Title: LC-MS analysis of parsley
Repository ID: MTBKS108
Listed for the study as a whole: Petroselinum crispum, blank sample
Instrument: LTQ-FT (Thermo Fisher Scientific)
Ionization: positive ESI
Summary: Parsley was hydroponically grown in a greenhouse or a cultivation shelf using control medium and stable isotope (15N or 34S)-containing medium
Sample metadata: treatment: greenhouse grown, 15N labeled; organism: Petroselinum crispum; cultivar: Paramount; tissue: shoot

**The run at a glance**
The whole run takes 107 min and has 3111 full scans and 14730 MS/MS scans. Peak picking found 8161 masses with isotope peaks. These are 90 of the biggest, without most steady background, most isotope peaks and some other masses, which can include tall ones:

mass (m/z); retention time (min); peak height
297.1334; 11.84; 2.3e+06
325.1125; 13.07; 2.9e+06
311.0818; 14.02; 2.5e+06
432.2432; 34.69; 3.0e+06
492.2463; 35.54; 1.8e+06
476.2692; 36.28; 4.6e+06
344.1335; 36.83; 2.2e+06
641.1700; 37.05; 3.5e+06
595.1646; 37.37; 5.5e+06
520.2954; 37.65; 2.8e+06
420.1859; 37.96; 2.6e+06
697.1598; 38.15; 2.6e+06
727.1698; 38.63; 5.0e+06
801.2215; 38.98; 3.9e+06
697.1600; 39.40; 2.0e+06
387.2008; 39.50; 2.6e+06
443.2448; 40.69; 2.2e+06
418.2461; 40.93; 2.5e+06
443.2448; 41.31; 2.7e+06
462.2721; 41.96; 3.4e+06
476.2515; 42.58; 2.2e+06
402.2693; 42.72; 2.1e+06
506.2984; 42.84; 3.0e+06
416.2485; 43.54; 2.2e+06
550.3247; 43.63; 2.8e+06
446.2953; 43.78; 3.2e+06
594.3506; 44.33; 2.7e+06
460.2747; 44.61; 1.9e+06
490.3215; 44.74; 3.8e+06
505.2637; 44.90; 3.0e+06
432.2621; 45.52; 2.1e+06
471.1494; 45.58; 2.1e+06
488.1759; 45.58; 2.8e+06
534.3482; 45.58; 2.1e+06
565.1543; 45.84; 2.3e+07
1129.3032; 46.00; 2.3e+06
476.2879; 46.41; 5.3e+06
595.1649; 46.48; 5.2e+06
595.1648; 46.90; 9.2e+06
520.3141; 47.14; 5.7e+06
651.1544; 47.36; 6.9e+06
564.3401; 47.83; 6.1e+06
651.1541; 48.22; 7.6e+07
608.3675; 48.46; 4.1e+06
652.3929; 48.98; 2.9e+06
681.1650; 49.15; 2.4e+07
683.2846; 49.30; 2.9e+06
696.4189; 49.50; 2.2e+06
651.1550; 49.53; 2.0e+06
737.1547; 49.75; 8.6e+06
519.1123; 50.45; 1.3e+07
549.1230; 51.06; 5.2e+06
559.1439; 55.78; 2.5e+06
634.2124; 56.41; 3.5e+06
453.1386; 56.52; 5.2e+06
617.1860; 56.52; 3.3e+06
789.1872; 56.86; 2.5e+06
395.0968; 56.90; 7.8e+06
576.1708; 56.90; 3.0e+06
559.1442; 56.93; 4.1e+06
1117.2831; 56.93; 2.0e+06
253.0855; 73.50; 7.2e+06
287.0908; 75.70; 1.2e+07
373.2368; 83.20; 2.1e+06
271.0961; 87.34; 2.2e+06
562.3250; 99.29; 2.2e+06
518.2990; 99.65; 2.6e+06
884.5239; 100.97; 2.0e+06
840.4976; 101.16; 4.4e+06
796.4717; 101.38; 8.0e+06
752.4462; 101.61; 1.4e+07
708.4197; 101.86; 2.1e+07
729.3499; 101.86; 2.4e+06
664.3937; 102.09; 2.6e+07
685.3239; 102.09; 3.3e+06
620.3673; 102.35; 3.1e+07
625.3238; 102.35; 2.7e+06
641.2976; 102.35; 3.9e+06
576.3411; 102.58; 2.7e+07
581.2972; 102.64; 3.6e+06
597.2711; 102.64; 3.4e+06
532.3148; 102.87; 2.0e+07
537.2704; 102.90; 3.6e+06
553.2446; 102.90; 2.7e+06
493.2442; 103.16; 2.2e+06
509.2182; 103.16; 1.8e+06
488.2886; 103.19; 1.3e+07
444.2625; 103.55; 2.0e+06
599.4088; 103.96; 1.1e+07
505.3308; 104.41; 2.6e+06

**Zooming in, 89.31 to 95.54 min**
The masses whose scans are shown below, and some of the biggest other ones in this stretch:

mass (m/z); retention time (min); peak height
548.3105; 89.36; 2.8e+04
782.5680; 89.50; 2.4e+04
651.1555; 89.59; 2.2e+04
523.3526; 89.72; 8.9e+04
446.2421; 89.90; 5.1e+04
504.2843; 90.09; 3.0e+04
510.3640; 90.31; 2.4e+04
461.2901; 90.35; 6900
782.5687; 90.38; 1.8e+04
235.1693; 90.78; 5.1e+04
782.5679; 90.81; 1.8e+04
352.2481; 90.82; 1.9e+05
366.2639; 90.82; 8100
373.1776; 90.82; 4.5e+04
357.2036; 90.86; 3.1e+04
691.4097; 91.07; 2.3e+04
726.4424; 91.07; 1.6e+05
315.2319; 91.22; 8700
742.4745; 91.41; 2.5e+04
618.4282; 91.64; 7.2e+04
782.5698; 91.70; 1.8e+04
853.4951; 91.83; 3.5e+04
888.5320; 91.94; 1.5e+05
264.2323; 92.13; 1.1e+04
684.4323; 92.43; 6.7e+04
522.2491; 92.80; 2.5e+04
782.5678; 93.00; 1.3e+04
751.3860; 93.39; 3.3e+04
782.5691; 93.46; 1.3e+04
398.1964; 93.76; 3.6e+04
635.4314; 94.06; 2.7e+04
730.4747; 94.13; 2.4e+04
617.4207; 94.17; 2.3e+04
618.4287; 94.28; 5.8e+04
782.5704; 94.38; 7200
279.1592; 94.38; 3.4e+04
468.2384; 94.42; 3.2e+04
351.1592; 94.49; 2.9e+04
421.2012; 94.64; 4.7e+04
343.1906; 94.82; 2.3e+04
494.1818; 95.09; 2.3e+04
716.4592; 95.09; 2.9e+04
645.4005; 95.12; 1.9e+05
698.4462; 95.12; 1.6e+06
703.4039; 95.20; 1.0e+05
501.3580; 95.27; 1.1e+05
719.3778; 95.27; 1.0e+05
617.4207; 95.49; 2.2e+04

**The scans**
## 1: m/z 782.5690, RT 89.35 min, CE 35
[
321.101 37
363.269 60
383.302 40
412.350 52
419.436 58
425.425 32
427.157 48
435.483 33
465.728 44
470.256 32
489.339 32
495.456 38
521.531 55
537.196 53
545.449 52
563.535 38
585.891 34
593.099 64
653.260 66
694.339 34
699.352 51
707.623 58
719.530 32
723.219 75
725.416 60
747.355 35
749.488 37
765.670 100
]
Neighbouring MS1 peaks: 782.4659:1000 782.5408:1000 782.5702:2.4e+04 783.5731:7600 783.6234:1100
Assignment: Ion formula probably C44H81NO8P+. Much of the strong signal is not assigned to this ion.

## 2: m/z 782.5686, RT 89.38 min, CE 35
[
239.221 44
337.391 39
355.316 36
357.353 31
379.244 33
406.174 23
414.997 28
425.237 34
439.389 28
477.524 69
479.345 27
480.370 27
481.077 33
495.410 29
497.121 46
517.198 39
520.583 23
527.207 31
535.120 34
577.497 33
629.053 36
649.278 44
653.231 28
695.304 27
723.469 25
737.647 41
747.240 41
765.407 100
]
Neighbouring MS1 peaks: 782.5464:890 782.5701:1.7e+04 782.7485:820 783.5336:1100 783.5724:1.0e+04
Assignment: Ion formula probably C44H81NO8P+. Much of the strong signal is not assigned to this ion.

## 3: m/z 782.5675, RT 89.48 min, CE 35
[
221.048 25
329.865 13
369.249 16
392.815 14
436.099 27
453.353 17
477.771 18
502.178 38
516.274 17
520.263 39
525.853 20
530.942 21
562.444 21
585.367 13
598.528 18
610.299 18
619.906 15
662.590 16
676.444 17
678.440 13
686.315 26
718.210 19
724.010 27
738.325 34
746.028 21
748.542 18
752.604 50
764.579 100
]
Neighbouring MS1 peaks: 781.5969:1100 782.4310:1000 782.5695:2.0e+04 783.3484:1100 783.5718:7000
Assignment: Ion formula probably C44H81NO8P+. This scan alone may not settle the call. Much of the strong signal is not assigned to this ion.

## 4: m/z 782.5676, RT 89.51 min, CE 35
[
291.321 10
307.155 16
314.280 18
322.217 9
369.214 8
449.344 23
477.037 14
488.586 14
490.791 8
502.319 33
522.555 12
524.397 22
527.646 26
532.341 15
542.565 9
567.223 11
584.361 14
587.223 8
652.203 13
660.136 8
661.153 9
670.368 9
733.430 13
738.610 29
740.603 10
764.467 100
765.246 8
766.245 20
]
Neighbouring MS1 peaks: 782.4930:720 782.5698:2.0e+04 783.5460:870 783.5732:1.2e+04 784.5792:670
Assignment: Ion formula probably C44H81NO8P+. This scan alone may not settle the call. Much of the strong signal is not assigned to this ion.

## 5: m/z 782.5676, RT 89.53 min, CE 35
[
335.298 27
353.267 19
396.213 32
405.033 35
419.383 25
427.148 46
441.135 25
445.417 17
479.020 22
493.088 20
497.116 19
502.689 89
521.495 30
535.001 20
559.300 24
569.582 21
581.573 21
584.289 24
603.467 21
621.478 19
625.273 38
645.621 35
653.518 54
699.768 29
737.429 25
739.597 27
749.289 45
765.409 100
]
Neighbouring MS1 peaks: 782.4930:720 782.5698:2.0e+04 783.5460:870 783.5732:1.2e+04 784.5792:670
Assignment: Ion formula probably C44H81NO8P+. This scan alone may not settle the call. Much of the strong signal is not assigned to this ion.

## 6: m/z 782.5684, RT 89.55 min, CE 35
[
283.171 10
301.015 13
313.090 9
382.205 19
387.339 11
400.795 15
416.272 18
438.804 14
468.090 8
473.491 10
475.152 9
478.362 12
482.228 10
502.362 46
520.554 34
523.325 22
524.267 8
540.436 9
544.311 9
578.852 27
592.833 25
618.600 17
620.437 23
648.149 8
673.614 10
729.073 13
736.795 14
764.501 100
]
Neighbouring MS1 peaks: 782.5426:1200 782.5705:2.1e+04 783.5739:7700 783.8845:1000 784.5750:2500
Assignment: Ion formula probably C44H81NO8P+.

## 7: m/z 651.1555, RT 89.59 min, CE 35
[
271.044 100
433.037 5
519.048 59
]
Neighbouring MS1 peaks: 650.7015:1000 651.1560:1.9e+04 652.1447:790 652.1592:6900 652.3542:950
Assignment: Ranked ion formulas (unconfirmed): C21H37N2O17P2+, score 0.26. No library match.

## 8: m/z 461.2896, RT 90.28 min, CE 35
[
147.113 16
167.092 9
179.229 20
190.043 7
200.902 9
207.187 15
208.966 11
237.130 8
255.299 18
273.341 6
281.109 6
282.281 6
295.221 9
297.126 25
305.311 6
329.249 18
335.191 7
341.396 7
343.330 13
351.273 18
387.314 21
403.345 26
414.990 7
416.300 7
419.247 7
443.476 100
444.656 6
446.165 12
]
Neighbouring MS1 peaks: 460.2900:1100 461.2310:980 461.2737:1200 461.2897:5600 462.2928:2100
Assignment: Precursor loses C5H8O4 to 329.249. Formula: undetermined. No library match.

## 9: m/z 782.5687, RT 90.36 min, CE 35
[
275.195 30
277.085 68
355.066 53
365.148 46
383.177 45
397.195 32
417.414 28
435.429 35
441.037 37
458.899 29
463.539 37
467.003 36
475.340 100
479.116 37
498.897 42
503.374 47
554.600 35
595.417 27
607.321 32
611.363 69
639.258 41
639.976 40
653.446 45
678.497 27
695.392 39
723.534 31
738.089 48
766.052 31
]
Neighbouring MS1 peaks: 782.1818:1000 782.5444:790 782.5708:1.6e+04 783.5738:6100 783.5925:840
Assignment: Ion formula probably C44H81NO8P+. This scan alone may not settle the call.

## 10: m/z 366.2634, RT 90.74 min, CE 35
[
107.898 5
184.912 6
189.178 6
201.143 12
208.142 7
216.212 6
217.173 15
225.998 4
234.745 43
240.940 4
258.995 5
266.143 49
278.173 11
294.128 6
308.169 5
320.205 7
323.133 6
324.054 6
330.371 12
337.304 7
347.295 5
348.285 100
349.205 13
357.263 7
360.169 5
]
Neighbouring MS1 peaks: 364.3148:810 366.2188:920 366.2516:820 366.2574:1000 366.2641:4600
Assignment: Ion formula probably C21H36NO4+. This scan alone may not settle the call. Much of the strong signal is not assigned to this ion.

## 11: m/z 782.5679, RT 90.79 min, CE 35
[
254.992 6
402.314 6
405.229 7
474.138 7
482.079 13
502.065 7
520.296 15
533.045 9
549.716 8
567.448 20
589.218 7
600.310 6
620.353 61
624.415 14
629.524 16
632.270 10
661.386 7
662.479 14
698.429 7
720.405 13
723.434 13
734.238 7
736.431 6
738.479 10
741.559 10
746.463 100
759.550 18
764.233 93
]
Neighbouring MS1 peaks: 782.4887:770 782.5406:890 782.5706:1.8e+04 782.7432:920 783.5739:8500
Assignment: Ion formula probably C44H81NO8P+. Much of the strong signal is not assigned to this ion.

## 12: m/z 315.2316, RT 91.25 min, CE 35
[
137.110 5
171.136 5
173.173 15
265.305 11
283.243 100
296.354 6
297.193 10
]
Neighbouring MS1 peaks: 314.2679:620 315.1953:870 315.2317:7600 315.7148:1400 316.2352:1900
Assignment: Ion formula probably C21H31O2+.

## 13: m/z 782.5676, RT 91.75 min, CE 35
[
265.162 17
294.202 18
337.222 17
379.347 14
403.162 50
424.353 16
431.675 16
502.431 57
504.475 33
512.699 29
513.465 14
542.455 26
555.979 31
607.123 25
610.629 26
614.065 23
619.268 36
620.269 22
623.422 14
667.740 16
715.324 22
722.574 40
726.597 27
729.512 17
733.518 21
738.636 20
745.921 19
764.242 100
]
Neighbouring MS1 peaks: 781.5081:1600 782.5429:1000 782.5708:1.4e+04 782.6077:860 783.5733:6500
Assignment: Ion formula probably C44H81NO8P+. This scan alone may not settle the call. Much of the strong signal is not assigned to this ion.

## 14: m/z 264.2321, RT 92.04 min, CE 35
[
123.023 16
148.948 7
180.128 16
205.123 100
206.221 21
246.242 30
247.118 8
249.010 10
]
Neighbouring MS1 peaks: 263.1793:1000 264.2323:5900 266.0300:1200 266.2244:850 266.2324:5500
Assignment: Ion formula probably C17H30NO+. This scan alone may not settle the call. Much of the strong signal is not assigned to this ion.

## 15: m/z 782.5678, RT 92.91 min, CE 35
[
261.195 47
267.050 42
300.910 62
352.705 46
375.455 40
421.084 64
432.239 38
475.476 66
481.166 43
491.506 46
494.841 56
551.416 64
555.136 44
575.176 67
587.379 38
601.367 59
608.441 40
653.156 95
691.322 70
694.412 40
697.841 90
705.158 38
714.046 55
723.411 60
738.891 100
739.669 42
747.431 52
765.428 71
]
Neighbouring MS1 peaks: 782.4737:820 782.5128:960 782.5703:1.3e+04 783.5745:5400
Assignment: Ion formula probably C44H81NO8P+. This scan alone may not settle the call. Much of the strong signal is not assigned to this ion.

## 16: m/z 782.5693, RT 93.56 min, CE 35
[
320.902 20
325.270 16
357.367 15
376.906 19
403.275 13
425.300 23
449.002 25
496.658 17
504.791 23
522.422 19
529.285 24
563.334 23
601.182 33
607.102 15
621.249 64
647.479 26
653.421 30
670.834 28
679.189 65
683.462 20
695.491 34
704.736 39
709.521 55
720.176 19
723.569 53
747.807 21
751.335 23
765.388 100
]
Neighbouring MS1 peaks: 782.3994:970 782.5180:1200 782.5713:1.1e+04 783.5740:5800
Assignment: Ion formula probably C44H81NO8P+. Much of the strong signal is not assigned to this ion.

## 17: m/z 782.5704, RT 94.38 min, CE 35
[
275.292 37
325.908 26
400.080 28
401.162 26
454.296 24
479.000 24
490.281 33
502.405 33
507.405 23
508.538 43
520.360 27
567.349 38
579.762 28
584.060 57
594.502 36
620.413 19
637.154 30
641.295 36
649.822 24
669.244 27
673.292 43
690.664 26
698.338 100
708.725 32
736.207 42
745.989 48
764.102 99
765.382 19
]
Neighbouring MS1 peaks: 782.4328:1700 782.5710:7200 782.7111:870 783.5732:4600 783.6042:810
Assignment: Ion formula probably C44H81NO8P+. This scan alone may not settle the call. Much of the strong signal is not assigned to this ion.

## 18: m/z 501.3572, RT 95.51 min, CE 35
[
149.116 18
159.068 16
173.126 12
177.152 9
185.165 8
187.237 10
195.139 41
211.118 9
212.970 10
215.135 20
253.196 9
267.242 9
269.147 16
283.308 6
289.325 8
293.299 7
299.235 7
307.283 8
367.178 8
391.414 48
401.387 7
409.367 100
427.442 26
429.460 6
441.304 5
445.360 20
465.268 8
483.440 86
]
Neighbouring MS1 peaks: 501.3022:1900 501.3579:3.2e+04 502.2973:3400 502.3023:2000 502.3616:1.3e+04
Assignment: Ion formula probably C31H49O5+. Much of the strong signal is not assigned to this ion.

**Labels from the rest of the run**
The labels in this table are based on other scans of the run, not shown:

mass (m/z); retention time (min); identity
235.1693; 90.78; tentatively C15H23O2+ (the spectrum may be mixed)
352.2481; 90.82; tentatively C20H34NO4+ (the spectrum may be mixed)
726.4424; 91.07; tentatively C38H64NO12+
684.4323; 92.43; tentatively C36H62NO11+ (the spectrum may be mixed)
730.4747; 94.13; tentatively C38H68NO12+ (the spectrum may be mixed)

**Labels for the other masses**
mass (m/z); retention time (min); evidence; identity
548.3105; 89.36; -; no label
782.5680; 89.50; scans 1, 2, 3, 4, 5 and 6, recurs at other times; tentatively C44H81NO8P+ (the spectrum may be mixed) (perhaps background, or a peak's tail)
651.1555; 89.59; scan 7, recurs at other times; no label (perhaps background, or a peak's tail)
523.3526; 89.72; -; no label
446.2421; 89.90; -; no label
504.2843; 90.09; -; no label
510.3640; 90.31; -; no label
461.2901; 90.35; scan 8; no label
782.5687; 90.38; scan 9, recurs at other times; tentatively C44H81NO8P+ (perhaps background, or a peak's tail)
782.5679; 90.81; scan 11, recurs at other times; tentatively C44H81NO8P+ (the spectrum may be mixed) (perhaps background, or a peak's tail)
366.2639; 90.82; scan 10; tentatively C21H36NO4+ (the spectrum may be mixed)
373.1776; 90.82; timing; probably [M+K]+ of the molecule that gives 352.2481 (tentatively C20H30O4)
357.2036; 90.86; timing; probably [M+Na]+ of the molecule that gives 352.2481 (tentatively C20H30O4)
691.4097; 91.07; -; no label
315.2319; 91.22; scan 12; tentatively C21H31O2+
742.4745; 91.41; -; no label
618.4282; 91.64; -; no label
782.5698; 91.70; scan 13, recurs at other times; tentatively C44H81NO8P+ (the spectrum may be mixed) (perhaps background, or a peak's tail)
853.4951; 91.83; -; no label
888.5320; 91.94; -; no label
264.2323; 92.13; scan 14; tentatively C17H30NO+ (the spectrum may be mixed)
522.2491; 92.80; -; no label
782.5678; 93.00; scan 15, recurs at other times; tentatively C44H81NO8P+ (the spectrum may be mixed) (perhaps background, or a peak's tail)
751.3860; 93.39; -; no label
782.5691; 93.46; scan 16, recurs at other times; tentatively C44H81NO8P+ (the spectrum may be mixed) (perhaps background, or a peak's tail)
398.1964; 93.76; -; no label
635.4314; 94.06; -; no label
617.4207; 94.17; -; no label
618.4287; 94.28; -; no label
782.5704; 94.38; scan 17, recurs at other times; tentatively C44H81NO8P+ (the spectrum may be mixed) (perhaps background, or a peak's tail)
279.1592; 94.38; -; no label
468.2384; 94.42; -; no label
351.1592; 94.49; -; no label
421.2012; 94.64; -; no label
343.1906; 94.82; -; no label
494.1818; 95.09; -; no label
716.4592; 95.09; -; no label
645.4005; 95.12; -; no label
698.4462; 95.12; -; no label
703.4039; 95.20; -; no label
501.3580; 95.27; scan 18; tentatively C31H49O5+ (the spectrum may be mixed)
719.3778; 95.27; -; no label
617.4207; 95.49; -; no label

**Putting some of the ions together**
- At 90.82 min, 3 masses probably come from one molecule, C20H30O4: 352.2481 [M+NH4]+, 357.2036 [M+Na]+ and 373.1776 [M+K]+.